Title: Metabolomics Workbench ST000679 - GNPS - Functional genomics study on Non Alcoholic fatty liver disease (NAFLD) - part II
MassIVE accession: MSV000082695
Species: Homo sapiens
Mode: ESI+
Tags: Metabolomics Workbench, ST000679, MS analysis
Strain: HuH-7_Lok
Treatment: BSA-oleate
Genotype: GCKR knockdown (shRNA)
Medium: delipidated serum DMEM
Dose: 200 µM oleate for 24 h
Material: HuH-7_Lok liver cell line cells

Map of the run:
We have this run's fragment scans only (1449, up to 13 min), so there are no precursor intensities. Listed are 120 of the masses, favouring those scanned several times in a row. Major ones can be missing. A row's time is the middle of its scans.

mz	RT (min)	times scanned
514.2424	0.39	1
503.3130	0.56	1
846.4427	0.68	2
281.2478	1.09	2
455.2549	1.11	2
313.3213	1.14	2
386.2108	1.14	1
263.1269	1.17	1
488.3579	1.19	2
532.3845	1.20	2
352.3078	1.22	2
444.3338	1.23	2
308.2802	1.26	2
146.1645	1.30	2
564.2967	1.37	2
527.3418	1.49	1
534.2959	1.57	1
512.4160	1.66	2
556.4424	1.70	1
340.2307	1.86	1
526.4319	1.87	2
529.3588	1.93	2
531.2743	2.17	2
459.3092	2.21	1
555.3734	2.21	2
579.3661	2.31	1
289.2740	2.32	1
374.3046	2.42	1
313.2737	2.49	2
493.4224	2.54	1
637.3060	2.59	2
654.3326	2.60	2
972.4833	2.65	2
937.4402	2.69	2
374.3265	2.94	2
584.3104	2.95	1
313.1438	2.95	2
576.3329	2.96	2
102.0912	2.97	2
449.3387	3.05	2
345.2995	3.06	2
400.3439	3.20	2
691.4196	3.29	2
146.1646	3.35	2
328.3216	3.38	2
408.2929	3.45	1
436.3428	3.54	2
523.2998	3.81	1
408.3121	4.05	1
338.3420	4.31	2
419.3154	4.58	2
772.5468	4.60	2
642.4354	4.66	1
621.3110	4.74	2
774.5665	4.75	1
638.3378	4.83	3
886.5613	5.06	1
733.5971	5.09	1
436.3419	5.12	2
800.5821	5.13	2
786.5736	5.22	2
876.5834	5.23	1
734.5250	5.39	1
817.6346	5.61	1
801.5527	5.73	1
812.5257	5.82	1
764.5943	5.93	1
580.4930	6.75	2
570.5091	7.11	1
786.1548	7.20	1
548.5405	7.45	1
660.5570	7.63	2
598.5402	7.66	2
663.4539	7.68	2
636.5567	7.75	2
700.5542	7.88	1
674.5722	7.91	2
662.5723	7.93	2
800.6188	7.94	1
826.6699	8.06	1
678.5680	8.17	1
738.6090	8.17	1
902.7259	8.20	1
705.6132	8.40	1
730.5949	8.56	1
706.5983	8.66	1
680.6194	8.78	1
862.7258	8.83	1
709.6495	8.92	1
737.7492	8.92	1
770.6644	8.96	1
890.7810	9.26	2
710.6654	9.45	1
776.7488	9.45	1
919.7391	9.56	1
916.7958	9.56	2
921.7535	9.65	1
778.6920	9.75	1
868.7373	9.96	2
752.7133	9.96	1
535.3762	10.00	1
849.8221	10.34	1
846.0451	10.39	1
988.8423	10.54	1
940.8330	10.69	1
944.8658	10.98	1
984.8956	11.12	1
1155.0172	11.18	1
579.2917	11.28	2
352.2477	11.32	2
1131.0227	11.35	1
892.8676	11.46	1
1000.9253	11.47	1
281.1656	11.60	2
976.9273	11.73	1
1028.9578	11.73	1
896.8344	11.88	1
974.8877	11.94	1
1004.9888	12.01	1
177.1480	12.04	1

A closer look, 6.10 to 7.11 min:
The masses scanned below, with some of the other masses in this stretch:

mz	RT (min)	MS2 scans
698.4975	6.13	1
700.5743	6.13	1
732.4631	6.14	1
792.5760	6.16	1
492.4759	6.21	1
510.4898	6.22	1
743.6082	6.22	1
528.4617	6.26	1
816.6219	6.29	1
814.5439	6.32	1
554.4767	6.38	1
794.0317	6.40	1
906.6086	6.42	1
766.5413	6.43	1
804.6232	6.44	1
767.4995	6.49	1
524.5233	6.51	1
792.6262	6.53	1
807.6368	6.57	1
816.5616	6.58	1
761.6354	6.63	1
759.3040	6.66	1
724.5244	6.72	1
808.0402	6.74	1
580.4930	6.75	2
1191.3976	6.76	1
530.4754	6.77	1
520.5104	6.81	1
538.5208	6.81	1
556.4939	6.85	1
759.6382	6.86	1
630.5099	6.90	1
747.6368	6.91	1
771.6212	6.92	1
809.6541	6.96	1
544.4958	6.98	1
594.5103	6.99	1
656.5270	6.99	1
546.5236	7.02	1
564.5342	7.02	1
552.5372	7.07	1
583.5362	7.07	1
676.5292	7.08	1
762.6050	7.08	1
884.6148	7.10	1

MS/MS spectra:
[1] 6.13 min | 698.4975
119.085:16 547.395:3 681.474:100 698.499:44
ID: Tentative composition C42H68NO7+. Confidence 0.58.
Peaks: 698.499 C42H68NO7+ precursor; 681.474 C42H65O7+ (NH3 lost); 119.085 C9H11+
Possible structures for C42H64O7 [M+NH4]+ (probability): CCCCCCCCCCCCCCCCCC(=O)OCC(O)C1OC(c2ccc(C)c(C)c2)OC2COC(c3ccc(C)c(C)c3)OC21 (0.14); other (0.86)

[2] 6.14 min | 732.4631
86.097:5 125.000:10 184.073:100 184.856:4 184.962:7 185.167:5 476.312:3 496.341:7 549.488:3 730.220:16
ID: The ion is best explained as C41H67NO8P+.
Peaks: 184.073 C5H15NO4P+; 125.000 C2H6O4P+

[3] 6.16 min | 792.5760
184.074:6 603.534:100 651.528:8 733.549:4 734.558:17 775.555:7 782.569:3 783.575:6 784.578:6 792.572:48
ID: Level 3: PG 36:2 | C42H79O10P | [M+NH4]+.
Peaks: 792.572 C42H83NO10P+ precursor; 651.528 C36H76O7P+ (C6H7NO3 lost); 603.534 C39H71O4+

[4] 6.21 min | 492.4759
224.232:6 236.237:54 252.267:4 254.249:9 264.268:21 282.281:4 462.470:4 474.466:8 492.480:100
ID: The ion is C32H62NO2+. Confidence 1.00. Likely class: Sphingolipids.
Peaks: 492.480 C32H62NO2+ precursor; 474.466 C32H60NO+ (H2O lost); 264.268 C18H34N+; 252.267 C17H34N+; 236.237 C16H30N+

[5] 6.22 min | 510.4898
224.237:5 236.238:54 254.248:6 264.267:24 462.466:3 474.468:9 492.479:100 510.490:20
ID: Tentatively the lipid Cer 32:1;O2 (C32H63NO3, [M+H]+). Confidence 0.65.
Peaks: 510.490 C32H64NO3+ precursor; 492.479 C32H62NO2+ (H2O lost); 474.468 C32H60NO+ (2 H2O lost); 264.267 C18H34N+; 254.248 C16H32NO+; 236.238 C16H30N+; 224.237 C15H30N+

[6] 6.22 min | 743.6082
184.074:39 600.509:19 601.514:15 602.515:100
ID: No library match. Tentative formulas, best first: C42H84N2O6P+ 0.12.

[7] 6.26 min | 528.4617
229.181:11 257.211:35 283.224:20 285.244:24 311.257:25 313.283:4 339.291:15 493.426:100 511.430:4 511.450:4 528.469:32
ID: The ion is C31H62NO5+. Confidence 1.00. Likely class: Glycerolipids.
Peaks: 493.426 C31H57O4+ (H2O + NH3 lost); 311.257 C19H35O3+; 285.244 C20H31N+•; 257.211 C15H29O3+; 229.181 C16H23N+•

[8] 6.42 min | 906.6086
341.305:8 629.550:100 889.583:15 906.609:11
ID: Tentatively the lipid PI 38:3 (C47H85O13P, [M+NH4]+). Confidence 0.50.
Peaks: 906.609 C47H89NO13P+ precursor; 889.583 C47H86O13P+ (NH3 lost); 629.550 C41H73O4+; 341.305 C21H41O3+

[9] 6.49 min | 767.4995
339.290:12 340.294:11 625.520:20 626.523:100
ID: Tentative composition C44H73NaO7P+. Another ion of the same compound would help confirm this.

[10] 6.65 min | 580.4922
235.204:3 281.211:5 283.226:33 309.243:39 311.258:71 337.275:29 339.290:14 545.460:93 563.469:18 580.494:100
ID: DG 32:3, C35H62O5, [M+NH4]+; diacylglycerol by its class-specific fragments.
Peaks: 580.494 C35H66NO5+ precursor; 563.469 C35H63O5+ (NH3 lost); 339.290 C21H39O3+; 337.275 C21H37O3+; 311.258 C19H35O3+; 309.243 C19H33O3+; 283.226 C17H31O3+; 281.211 C17H29O3+

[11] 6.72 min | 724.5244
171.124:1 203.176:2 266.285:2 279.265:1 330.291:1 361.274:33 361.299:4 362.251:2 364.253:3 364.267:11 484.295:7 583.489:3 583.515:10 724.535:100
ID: Tentative composition C39H76NNaO7P+. Confidence 0.51.
Peaks: 583.515 C34H73NaO3P+ (C5H3NO4 lost); 361.274 C23H37O3+; 266.285 C18H36N+

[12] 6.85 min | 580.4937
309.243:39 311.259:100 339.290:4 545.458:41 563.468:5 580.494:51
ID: diacylglycerol; DG 16:1_16:2; C35H62O5; [M+NH4]+.
Peaks: 580.494 C35H66NO5+ precursor; 563.468 C35H63O5+ (NH3 lost); 545.458 C35H61O4+ (H2O + NH3 lost); 339.290 C21H39O3+; 311.259 C19H35O3+; 309.243 C19H33O3+

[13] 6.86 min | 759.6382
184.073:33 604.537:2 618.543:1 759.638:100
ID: Fragments are those of a sphingomyelin. Mass fits SM 38:1;O2, C43H87N2O6P, as [M+H]+.
Peaks: 759.638 C43H88N2O6P+ precursor; 184.073 C5H15NO4P+

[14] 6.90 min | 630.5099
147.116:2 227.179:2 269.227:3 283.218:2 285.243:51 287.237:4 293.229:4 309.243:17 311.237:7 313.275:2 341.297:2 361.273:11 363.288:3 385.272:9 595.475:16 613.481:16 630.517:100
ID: [M+NH4]+ of DG 36:6, C39H64O5 (rule-based lipid annotation).
Peaks: 613.481 C39H65O5+ (NH3 lost); 595.475 C39H63O4+ (H2O + NH3 lost); 385.272 C25H37O3+; 363.288 C23H39O3+; 361.273 C23H37O3+; 313.275 C19H37O3+; 311.237 C22H31O+; 309.243 C19H33O3+; 287.237 C20H31O+; 285.243 C17H33O3+; 269.227 C20H29+

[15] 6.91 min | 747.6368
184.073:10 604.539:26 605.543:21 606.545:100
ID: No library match. Tentative formulas, best first: C42H88N2O6P+ 0.31.

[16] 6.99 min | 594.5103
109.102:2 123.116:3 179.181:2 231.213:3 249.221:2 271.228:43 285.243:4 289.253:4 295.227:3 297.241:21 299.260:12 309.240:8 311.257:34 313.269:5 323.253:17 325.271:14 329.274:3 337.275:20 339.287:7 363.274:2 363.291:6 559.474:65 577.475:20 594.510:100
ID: The ion is C36H68NO5+. Confidence 0.99. Likely class: Glycerolipids.
Peaks: 594.510 C36H68NO5+ precursor; 559.474 C36H63O4+ (H2O + NH3 lost); 363.291 C23H39O3+; 339.287 C21H39O3+; 337.275 C21H37O3+; 311.257 C19H35O3+; 309.240 C19H33O3+; 299.260 C21H33N+•; 297.241 C18H33O3+; 295.227 C18H31O3+; 289.253 C20H33O+; 285.243 C17H33O3+; 271.228 C19H29N+•

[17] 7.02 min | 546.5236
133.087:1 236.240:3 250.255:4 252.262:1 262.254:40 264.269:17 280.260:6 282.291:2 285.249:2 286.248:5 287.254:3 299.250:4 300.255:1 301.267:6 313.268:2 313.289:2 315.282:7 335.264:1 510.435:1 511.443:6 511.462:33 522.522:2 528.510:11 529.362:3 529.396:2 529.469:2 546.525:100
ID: The ion is C36H68NO2+. Confidence 1.00.
Peaks: 546.525 C36H68NO2+ precursor; 528.510 C36H66NO+ (H2O lost); 264.269 C18H34N+; 262.254 C18H32N+

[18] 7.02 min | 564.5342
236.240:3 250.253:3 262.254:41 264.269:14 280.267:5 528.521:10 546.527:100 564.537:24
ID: Tentatively the lipid Cer 36:2;O2 (C36H69NO3, [M+H]+). Confidence 0.58.
Peaks: 564.537 C36H70NO3+ precursor; 546.527 C36H68NO2+ (H2O lost); 264.269 C18H34N+; 262.254 C18H32N+

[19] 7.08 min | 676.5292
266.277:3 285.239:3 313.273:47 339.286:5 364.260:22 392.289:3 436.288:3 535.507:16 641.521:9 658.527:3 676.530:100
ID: Tentatively the lipid PE O-32:1 (C37H74NO7P, [M+H]+). Confidence 0.60.
Peaks: 676.530 C37H75NO7P+ precursor; 535.507 C35H67O3+ (C2H8NO4P lost); 364.260 C18H39NO4P+; 313.273 C19H37O3+

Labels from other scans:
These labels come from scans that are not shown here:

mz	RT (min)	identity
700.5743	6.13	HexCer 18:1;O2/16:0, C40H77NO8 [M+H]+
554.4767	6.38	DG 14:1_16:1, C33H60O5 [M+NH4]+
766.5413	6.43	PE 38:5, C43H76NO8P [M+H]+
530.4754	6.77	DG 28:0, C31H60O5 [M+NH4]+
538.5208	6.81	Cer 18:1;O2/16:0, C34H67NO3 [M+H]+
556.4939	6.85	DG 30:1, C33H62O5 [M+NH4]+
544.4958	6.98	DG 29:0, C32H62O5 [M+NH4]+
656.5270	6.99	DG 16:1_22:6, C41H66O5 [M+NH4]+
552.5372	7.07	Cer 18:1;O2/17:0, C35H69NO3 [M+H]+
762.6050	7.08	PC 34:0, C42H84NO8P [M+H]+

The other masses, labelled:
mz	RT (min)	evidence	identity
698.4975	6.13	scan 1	tentatively C42H68NO7+
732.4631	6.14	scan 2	C41H67NO8P+
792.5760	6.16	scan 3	PG 36:2 or its isomer BMP, C42H79O10P [M+NH4]+
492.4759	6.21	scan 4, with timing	probably [M+H-H2O]+ of the molecule that gives 510.4898 (tentatively Cer 32:1;O2)
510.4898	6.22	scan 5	tentatively Cer 32:1;O2, C32H63NO3 [M+H]+
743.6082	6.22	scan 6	unassigned
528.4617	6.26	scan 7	C31H62NO5+
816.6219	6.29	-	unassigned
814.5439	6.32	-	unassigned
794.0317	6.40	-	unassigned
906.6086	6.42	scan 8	tentatively PI 38:3, C47H85O13P [M+NH4]+
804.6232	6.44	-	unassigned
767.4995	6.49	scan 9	tentatively C44H73NaO7P+
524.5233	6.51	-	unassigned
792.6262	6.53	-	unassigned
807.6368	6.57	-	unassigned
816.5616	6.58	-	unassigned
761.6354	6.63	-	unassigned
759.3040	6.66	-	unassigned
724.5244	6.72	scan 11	tentatively C39H76NNaO7P+
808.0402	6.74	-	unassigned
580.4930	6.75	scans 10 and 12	DG 32:3, C35H62O5 [M+NH4]+
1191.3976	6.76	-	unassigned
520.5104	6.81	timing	probably [M+H-H2O]+ of the molecule that gives 538.5208 (Cer 18:1;O2/16:0)
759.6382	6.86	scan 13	SM 38:1;O2, C43H87N2O6P [M+H]+
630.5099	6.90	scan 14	DG 36:6, C39H64O5 [M+NH4]+
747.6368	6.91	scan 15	unassigned
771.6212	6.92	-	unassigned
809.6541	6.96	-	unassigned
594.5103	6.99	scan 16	C36H68NO5+
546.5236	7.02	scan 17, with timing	probably [M+H-H2O]+ of the molecule that gives 564.5342 (tentatively Cer 36:2;O2)
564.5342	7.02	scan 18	tentatively Cer 36:2;O2, C36H69NO3 [M+H]+
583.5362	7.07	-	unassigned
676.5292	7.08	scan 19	tentatively PE O-32:1, C37H74NO7P [M+H]+
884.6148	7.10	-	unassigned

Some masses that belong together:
- At 6.22 min, 2 masses probably come from one molecule, tentatively Cer 32:1;O2 (C32H63NO3): 510.4898 [M+H]+ and 492.4759 [M+H-H2O]+.
- At 6.81 min, 2 masses probably come from one molecule, Cer 18:1;O2/16:0 (C34H67NO3): 538.5208 [M+H]+ and 520.5104 [M+H-H2O]+.
- At 7.02 min, 2 masses probably come from one molecule, tentatively Cer 36:2;O2 (C36H69NO3): 564.5342 [M+H]+ and 546.5236 [M+H-H2O]+.